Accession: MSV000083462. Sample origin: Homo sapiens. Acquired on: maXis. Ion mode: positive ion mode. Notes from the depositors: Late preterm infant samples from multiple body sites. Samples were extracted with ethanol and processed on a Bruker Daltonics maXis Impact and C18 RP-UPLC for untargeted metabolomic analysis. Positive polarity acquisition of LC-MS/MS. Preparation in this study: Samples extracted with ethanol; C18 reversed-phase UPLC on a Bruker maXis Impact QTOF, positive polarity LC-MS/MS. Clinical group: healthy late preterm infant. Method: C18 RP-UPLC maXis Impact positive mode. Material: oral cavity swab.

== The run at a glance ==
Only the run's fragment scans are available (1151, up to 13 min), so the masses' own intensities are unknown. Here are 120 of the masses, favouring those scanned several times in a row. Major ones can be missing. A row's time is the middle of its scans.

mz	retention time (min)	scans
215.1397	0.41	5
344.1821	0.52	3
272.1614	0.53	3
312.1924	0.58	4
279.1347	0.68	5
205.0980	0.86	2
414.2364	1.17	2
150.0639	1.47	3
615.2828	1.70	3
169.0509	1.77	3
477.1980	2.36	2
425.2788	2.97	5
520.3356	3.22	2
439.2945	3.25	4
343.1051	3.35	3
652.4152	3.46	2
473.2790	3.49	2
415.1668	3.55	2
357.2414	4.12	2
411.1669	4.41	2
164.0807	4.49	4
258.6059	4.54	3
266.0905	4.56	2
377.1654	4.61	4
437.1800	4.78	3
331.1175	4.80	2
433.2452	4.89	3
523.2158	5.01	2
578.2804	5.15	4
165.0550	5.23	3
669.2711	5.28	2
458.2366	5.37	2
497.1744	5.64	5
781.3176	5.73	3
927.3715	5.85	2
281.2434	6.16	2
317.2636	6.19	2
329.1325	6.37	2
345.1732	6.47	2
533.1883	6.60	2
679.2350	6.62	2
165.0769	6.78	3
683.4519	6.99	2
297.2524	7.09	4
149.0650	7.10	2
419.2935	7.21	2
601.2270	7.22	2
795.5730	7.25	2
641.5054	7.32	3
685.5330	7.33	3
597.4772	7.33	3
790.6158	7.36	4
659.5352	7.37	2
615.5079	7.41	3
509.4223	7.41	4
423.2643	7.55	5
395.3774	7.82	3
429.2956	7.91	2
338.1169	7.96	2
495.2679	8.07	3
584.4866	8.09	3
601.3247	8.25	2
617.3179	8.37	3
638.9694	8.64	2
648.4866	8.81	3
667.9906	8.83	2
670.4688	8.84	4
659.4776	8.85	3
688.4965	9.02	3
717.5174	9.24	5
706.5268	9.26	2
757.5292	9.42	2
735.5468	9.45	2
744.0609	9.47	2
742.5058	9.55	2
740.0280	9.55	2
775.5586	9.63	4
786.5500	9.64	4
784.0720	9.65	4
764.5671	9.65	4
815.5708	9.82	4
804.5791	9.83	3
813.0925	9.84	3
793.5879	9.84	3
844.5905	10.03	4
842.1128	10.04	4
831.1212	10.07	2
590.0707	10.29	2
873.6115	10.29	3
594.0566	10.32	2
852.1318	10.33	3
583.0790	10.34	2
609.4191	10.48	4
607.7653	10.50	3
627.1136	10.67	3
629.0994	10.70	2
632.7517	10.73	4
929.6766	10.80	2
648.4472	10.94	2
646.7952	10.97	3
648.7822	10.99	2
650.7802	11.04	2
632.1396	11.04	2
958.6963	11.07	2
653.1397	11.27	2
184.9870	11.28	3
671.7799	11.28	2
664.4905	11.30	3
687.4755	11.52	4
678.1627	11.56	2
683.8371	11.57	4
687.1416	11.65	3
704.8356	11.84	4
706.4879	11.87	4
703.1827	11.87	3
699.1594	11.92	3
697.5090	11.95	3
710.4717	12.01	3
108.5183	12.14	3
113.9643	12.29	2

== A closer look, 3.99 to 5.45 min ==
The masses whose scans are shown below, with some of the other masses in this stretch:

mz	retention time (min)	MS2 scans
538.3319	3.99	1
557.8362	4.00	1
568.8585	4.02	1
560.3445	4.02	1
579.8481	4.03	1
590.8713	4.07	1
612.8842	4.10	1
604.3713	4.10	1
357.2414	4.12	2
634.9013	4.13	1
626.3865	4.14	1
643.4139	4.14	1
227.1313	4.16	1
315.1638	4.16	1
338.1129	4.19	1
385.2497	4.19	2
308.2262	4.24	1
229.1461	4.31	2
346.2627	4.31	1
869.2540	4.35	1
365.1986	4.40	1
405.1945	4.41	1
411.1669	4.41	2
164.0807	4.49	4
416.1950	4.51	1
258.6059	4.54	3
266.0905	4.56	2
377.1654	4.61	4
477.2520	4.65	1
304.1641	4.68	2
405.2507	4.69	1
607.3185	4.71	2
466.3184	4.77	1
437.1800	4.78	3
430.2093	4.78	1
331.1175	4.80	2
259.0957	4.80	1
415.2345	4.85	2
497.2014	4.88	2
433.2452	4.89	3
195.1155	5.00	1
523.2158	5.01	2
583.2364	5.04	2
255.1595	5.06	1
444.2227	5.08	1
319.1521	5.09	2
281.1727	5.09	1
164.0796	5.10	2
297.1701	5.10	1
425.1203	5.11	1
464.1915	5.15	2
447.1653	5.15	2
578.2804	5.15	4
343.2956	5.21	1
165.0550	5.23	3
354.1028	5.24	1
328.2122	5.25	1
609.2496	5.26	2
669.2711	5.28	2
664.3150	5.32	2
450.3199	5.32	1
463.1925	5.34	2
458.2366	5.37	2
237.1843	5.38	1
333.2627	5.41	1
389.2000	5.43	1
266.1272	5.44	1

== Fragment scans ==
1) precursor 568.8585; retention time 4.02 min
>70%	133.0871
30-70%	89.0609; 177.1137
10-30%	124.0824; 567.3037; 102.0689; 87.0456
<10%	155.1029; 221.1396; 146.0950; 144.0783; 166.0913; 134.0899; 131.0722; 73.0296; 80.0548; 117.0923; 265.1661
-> Fragments with one fitting formula: 117.0923 C6H13O2+, 89.0609 C4H9O2+, 87.0456 C4H7O2+, 73.0296 C3H5O2+. Commonly read as 89.0609 (polyethylene glycol unit), though other structures fit. No formula scored well. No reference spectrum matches.

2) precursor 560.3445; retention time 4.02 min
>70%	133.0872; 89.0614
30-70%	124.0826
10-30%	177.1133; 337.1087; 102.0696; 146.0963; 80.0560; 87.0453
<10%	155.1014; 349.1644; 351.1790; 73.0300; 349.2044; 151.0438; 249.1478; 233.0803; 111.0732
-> Fragments with one fitting formula: 133.0872 C6H13O3+, 89.0614 C4H9O2+, 87.0453 C4H7O2+, 73.0300 C3H5O2+. Commonly read as 133.0872 (polyethylene glycol unit), 89.0614 (polyethylene glycol unit), though other structures fit. No formula scored well. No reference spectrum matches.

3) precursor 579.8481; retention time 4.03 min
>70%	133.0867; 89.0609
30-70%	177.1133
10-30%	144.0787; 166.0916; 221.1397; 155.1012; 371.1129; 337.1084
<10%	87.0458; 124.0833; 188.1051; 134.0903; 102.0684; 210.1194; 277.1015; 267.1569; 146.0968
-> Fragments with one fitting formula: 146.0968 C10H12N+, 89.0609 C4H9O2+, 87.0458 C4H7O2+. Commonly read as 89.0609 (polyethylene glycol unit), though other structures fit. No formula scored well. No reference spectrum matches.

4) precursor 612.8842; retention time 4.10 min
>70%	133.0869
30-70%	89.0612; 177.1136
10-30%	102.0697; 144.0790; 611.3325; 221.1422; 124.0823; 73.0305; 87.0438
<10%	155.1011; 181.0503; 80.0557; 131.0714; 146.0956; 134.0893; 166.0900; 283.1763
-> Fragments with one fitting formula: 89.0612 C4H9O2+, 87.0438 C4H7O2+. Commonly read as 89.0612 (polyethylene glycol unit), though other structures fit. No formula scored well. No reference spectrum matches.

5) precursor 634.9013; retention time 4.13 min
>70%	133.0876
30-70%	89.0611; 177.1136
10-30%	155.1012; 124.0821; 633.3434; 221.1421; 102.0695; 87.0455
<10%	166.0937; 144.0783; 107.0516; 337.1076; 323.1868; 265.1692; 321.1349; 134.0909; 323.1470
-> Fragments with one fitting formula: 89.0611 C4H9O2+, 87.0455 C4H7O2+. Commonly read as 89.0611 (polyethylene glycol unit), though other structures fit. No formula scored well. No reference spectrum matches.

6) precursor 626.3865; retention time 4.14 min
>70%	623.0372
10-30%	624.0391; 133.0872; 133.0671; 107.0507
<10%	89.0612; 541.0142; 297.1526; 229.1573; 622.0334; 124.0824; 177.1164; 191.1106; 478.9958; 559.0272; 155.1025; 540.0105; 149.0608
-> Fragments with one fitting formula: 133.0872 C6H13O3+, 107.0507 C7H7O+, 89.0612 C4H9O2+. Commonly read as 133.0872 (polyethylene glycol unit), though other structures fit. No formula scored well. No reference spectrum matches.

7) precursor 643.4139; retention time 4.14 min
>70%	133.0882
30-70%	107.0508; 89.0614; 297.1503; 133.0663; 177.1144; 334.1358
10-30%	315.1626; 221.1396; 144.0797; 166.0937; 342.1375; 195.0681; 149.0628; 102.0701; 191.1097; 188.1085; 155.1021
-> Fragments with one fitting formula: 107.0508 C7H7O+, 89.0614 C4H9O2+. Commonly read as 89.0614 (polyethylene glycol unit), though other structures fit. No formula scored well. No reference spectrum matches.

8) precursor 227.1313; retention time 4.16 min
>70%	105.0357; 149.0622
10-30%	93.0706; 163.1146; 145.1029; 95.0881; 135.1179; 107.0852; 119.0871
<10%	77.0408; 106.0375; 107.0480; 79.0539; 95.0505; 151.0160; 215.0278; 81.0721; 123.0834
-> Precursor loses CH2O2 + H2O to 163.1146, C5H8O4 to 95.0881. Fragments with one fitting formula: 135.1179 C10H15+, 119.0871 C9H11+, 93.0706 C7H9+. No formula scored well. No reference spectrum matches.

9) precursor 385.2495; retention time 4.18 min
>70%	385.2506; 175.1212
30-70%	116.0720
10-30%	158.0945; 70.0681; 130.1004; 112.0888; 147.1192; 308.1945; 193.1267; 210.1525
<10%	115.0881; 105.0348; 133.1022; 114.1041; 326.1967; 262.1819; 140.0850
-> Fragments with one fitting formula: 133.1022 C10H13+, 116.0720 C5H10NO2+, 115.0881 C5H11N2O+. No formula scored well. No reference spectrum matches.

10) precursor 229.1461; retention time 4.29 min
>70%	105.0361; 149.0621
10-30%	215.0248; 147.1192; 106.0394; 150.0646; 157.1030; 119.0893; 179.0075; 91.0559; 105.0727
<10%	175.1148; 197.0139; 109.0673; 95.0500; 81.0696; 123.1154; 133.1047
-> Tentative composition C12H21O4+. This ion alone may not settle the call. Some main peaks are unassigned, so the spectrum may be mixed.

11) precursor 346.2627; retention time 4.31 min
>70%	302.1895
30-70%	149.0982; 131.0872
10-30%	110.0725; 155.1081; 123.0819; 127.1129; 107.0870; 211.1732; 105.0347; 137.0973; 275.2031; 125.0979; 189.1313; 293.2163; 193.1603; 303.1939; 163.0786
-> Tentative composition C18H36NO5+. This scan alone may not settle the call. Some main peaks are unassigned, so the spectrum may be mixed.

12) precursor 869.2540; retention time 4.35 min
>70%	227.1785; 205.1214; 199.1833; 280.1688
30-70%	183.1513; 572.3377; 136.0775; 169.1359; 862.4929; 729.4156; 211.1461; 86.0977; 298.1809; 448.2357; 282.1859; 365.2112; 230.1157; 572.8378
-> Fragments with one fitting formula: 136.0775 C8H10NO+, 86.0977 C5H12N+. Commonly read as 136.0775 (tyrosine immonium), 86.0977 (leucine or isoleucine immonium), though other structures fit. No formula scored well. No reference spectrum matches.

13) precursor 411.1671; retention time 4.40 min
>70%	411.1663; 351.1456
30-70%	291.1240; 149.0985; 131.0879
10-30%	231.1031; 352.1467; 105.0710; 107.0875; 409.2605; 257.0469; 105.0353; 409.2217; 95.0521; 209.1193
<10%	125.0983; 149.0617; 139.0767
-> Tentative composition C18H28NaO9+. This scan alone may not settle the call.

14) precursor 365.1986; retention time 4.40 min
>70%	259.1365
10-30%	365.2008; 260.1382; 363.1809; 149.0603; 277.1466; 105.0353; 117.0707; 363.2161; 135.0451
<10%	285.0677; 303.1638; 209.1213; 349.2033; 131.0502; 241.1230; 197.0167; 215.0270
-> Tentative composition C20H29O6+.

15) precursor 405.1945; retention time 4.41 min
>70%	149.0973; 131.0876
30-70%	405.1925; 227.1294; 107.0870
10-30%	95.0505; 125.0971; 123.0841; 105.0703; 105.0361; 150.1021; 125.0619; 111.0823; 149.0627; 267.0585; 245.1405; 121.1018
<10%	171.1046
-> Fragments with one fitting formula: 121.1018 C9H13+, 111.0823 C7H11O+, 107.0870 C8H11+, 105.0703 C8H9+, 95.0505 C6H7O+. No formula scored well. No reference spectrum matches.

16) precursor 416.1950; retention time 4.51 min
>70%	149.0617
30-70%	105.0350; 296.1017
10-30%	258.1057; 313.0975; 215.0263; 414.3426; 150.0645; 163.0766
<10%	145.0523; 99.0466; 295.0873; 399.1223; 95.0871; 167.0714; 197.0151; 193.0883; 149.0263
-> C19H30NO9+; most likely C19H26O9 as [M+NH4]+. No structure assigned. Confidence 0.70.
Chance of each structure for C19H26O9 [M+NH4]+: O=C(O)CCC(=O)OCCOCCOCCOCCOC(=O)c1ccccc1 (in silico) 0.20; something else 0.80
Peaks: 95.0871: C7H11+; 105.0350: C7H5O+; 149.0617: C9H9O2+; 163.0766: C10H11O2+; 167.0714: C9H11O3+; 193.0883: C11H13O3+

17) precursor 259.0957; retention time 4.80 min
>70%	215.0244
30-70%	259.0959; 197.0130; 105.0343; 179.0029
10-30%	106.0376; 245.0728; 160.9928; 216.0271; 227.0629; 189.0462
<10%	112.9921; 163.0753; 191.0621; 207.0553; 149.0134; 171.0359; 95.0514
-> Ion formula C13H16NaO4+; adduct and structure open. This ion alone may not settle the call. Some main peaks are unassigned, so the spectrum may be mixed.

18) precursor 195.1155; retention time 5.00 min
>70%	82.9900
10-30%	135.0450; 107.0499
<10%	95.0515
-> Tentative composition C8H20O3P+. Confidence 0.66.
Chance of each structure for C8H19O3P [M+H]+: dibutyl hydrogen phosphite, CCCCOP(O)OCCCC 0.13; something else 0.87
Peaks: 82.9900: H4O3P+

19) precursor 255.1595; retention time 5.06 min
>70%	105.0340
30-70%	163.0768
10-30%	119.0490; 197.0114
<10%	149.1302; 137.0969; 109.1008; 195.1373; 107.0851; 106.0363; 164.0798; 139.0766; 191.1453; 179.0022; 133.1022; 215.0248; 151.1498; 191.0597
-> Tentative composition C14H23O4+. The call may need more than this one scan. Confidence 0.55.
Peaks: 105.0340: C7H5O+; 107.0851: C8H11+; 109.1008: C8H13+; 119.0490: C8H7O+; 133.1022: C10H13+; 137.0969: C9H13O+; 139.0766: C8H11O2+; 151.1498: C11H19+; 191.1453: C13H19O+

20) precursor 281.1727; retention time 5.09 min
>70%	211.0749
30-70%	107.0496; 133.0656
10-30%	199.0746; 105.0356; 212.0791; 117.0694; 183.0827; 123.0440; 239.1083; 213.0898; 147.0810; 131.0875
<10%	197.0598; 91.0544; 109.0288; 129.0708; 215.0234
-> No formula scored well. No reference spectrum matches.

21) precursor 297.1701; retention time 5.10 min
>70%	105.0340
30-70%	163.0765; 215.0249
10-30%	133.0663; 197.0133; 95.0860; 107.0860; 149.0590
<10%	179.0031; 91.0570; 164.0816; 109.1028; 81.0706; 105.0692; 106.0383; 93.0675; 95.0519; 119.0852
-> C16H25O5+; most likely C16H24O5 as [M+H]+. No structure assigned. This ion alone may not settle the call. Confidence 0.79.
Peaks: 81.0706: C6H9+; 95.0860: C7H11+; 105.0340: C7H5O+; 105.0692: C8H9+; 107.0860: C8H11+; 109.1028: C8H13+; 119.0852: C9H11+; 133.0663: C9H9O+; 163.0765: C10H11O2+

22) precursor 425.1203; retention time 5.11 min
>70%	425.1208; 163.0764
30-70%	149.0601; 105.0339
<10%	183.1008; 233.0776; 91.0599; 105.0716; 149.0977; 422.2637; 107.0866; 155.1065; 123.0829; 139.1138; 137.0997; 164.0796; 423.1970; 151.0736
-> Fragments with one fitting formula: 149.0977 C10H13O+, 107.0866 C8H11+, 105.0716 C8H9+. No formula scored well. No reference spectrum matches.

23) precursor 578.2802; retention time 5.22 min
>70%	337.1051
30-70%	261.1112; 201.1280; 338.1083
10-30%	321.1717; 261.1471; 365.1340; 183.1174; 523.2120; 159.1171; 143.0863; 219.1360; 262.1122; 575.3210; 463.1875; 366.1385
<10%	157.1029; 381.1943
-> Fragments with one fitting formula: 157.1029 C12H13+, 143.0863 C11H11+. No formula scored well. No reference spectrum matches.

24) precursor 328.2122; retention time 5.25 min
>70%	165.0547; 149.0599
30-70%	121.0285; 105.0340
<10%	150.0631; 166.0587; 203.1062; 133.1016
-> C17H30NO5+; most likely C17H26O5 as [M+NH4]+. No structure assigned. Confidence 0.76.
Peaks: 105.0340: C7H5O+; 121.0285: C7H5O2+; 149.0599: C9H9O2+; 165.0547: C9H9O3+

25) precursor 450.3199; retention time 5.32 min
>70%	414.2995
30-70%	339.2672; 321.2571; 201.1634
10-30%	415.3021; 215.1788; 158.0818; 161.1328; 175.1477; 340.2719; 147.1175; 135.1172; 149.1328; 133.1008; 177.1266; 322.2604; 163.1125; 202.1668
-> [M+H]+ of C26H43NO5, probably Glycoursodeoxycholic acid, CC(CCC(=O)NCC(=O)O)C1CCC2C3C(O)CC4CC(O)CCC4(C)C3CCC12C. Confidence 0.83.
Chance of each structure for C26H43NO5 [M+H]+: Glycoursodeoxycholic acid, CC(CCC(=O)NCC(=O)O)C1CCC2C3C(O)CC4CC(O)CCC4(C)C3CCC12C 0.83; glycodeoxycholic acid, CC(CCC(=O)NCC(=O)O)C1CCC2C3CCC4CC(O)CCC4(C)C3CC(O)C12C 0.03; something else 0.14
Peaks: 133.1008: C10H13+; 135.1172: C10H15+; 147.1175: C11H15+; 149.1328: C11H17+; 158.0818: C7H12NO3+ (*C(C)CCC(=O)NCC(=O)O); 161.1328: C12H17+; 163.1125: C11H15O+; 201.1634: C15H21+; 321.2571: C24H33+; 414.2995: C26H40NO3+

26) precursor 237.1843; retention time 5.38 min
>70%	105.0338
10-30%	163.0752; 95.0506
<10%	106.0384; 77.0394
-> Tentative formulas, best first: C15H25O2+, score 0.24. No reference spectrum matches.

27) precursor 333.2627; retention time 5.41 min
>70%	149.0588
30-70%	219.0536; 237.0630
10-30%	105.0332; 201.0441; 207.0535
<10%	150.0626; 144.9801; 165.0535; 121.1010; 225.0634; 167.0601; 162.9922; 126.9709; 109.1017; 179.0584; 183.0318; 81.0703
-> Tentative composition C18H37O5+. This scan alone may not settle the call.

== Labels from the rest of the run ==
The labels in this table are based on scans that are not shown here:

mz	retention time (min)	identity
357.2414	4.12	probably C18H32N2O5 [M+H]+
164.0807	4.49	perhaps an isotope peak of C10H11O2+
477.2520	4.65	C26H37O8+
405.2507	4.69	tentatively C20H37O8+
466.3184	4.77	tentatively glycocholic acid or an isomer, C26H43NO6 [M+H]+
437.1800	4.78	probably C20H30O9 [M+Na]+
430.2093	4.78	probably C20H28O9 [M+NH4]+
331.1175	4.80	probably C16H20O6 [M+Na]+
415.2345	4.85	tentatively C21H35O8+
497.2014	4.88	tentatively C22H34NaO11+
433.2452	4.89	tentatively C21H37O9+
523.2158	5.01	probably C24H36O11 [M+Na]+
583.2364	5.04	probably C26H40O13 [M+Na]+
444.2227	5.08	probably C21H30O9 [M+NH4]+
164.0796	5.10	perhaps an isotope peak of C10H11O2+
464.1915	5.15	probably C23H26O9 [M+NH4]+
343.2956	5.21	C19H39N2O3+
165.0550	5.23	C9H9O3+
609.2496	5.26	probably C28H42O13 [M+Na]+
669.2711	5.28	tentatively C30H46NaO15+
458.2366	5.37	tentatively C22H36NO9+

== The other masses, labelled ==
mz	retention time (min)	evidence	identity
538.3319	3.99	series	likely a PEG-type polymer or detergent, in a series with steps of C2H4O
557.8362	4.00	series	likely a PEG-type polymer or detergent, in a series with steps of C2H4O
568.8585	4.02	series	likely a PEG-type polymer or detergent, in a series with steps of C2H4O
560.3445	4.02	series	likely a PEG-type polymer or detergent, in a series with steps of C2H4O
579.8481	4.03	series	likely a PEG-type polymer or detergent, in a series with steps of C2H4O
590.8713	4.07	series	likely a PEG-type polymer or detergent, in a series with steps of C2H4O
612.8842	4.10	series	likely a PEG-type polymer or detergent, in a series with steps of C2H4O
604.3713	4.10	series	likely a PEG-type polymer or detergent, in a series with steps of C2H4O
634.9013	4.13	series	likely a PEG-type polymer or detergent, in a series with steps of C2H4O
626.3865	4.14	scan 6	unlabelled
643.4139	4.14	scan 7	unlabelled
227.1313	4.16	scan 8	unlabelled
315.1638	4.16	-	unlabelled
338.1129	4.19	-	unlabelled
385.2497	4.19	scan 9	unlabelled
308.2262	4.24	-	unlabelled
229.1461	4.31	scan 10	tentatively C12H21O4+ (the spectrum may be mixed)
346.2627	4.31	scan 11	tentatively C18H36NO5+ (the spectrum may be mixed)
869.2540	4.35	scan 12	unlabelled
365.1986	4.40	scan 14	tentatively C20H29O6+
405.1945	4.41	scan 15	unlabelled
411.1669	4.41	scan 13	tentatively C18H28NaO9+
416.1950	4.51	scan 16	probably C19H26O9 [M+NH4]+
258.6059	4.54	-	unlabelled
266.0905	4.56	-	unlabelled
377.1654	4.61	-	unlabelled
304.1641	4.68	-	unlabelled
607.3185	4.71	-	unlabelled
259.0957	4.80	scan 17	probably C13H16NaO4+ (the spectrum may be mixed)
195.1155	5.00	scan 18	tentatively C8H20O3P+
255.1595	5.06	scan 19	tentatively C14H23O4+
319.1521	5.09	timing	probably [M+Na]+ of the molecule that gives 297.1701 (C16H24O5)
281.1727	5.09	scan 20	unlabelled
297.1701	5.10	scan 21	probably C16H24O5 [M+H]+
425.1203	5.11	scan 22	unlabelled
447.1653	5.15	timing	probably [M+H]+ of the molecule that gives 464.1915 (C23H26O9)
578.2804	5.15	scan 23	unlabelled
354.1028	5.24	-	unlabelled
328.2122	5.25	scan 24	probably C17H26O5 [M+NH4]+
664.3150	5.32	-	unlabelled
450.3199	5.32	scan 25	likely Glycoursodeoxycholic acid, C26H43NO5 [M+H]+
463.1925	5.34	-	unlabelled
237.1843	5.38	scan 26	unlabelled
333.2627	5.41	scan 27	tentatively C18H37O5+
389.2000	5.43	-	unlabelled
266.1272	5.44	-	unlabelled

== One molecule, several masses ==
- At 5.10 min, 2 masses probably come from one molecule, C16H24O5: 297.1701 [M+H]+ and 319.1521 [M+Na]+.
- At 5.15 min, 2 masses probably come from one molecule, C23H26O9: 464.1915 [M+NH4]+ and 447.1653 [M+H]+.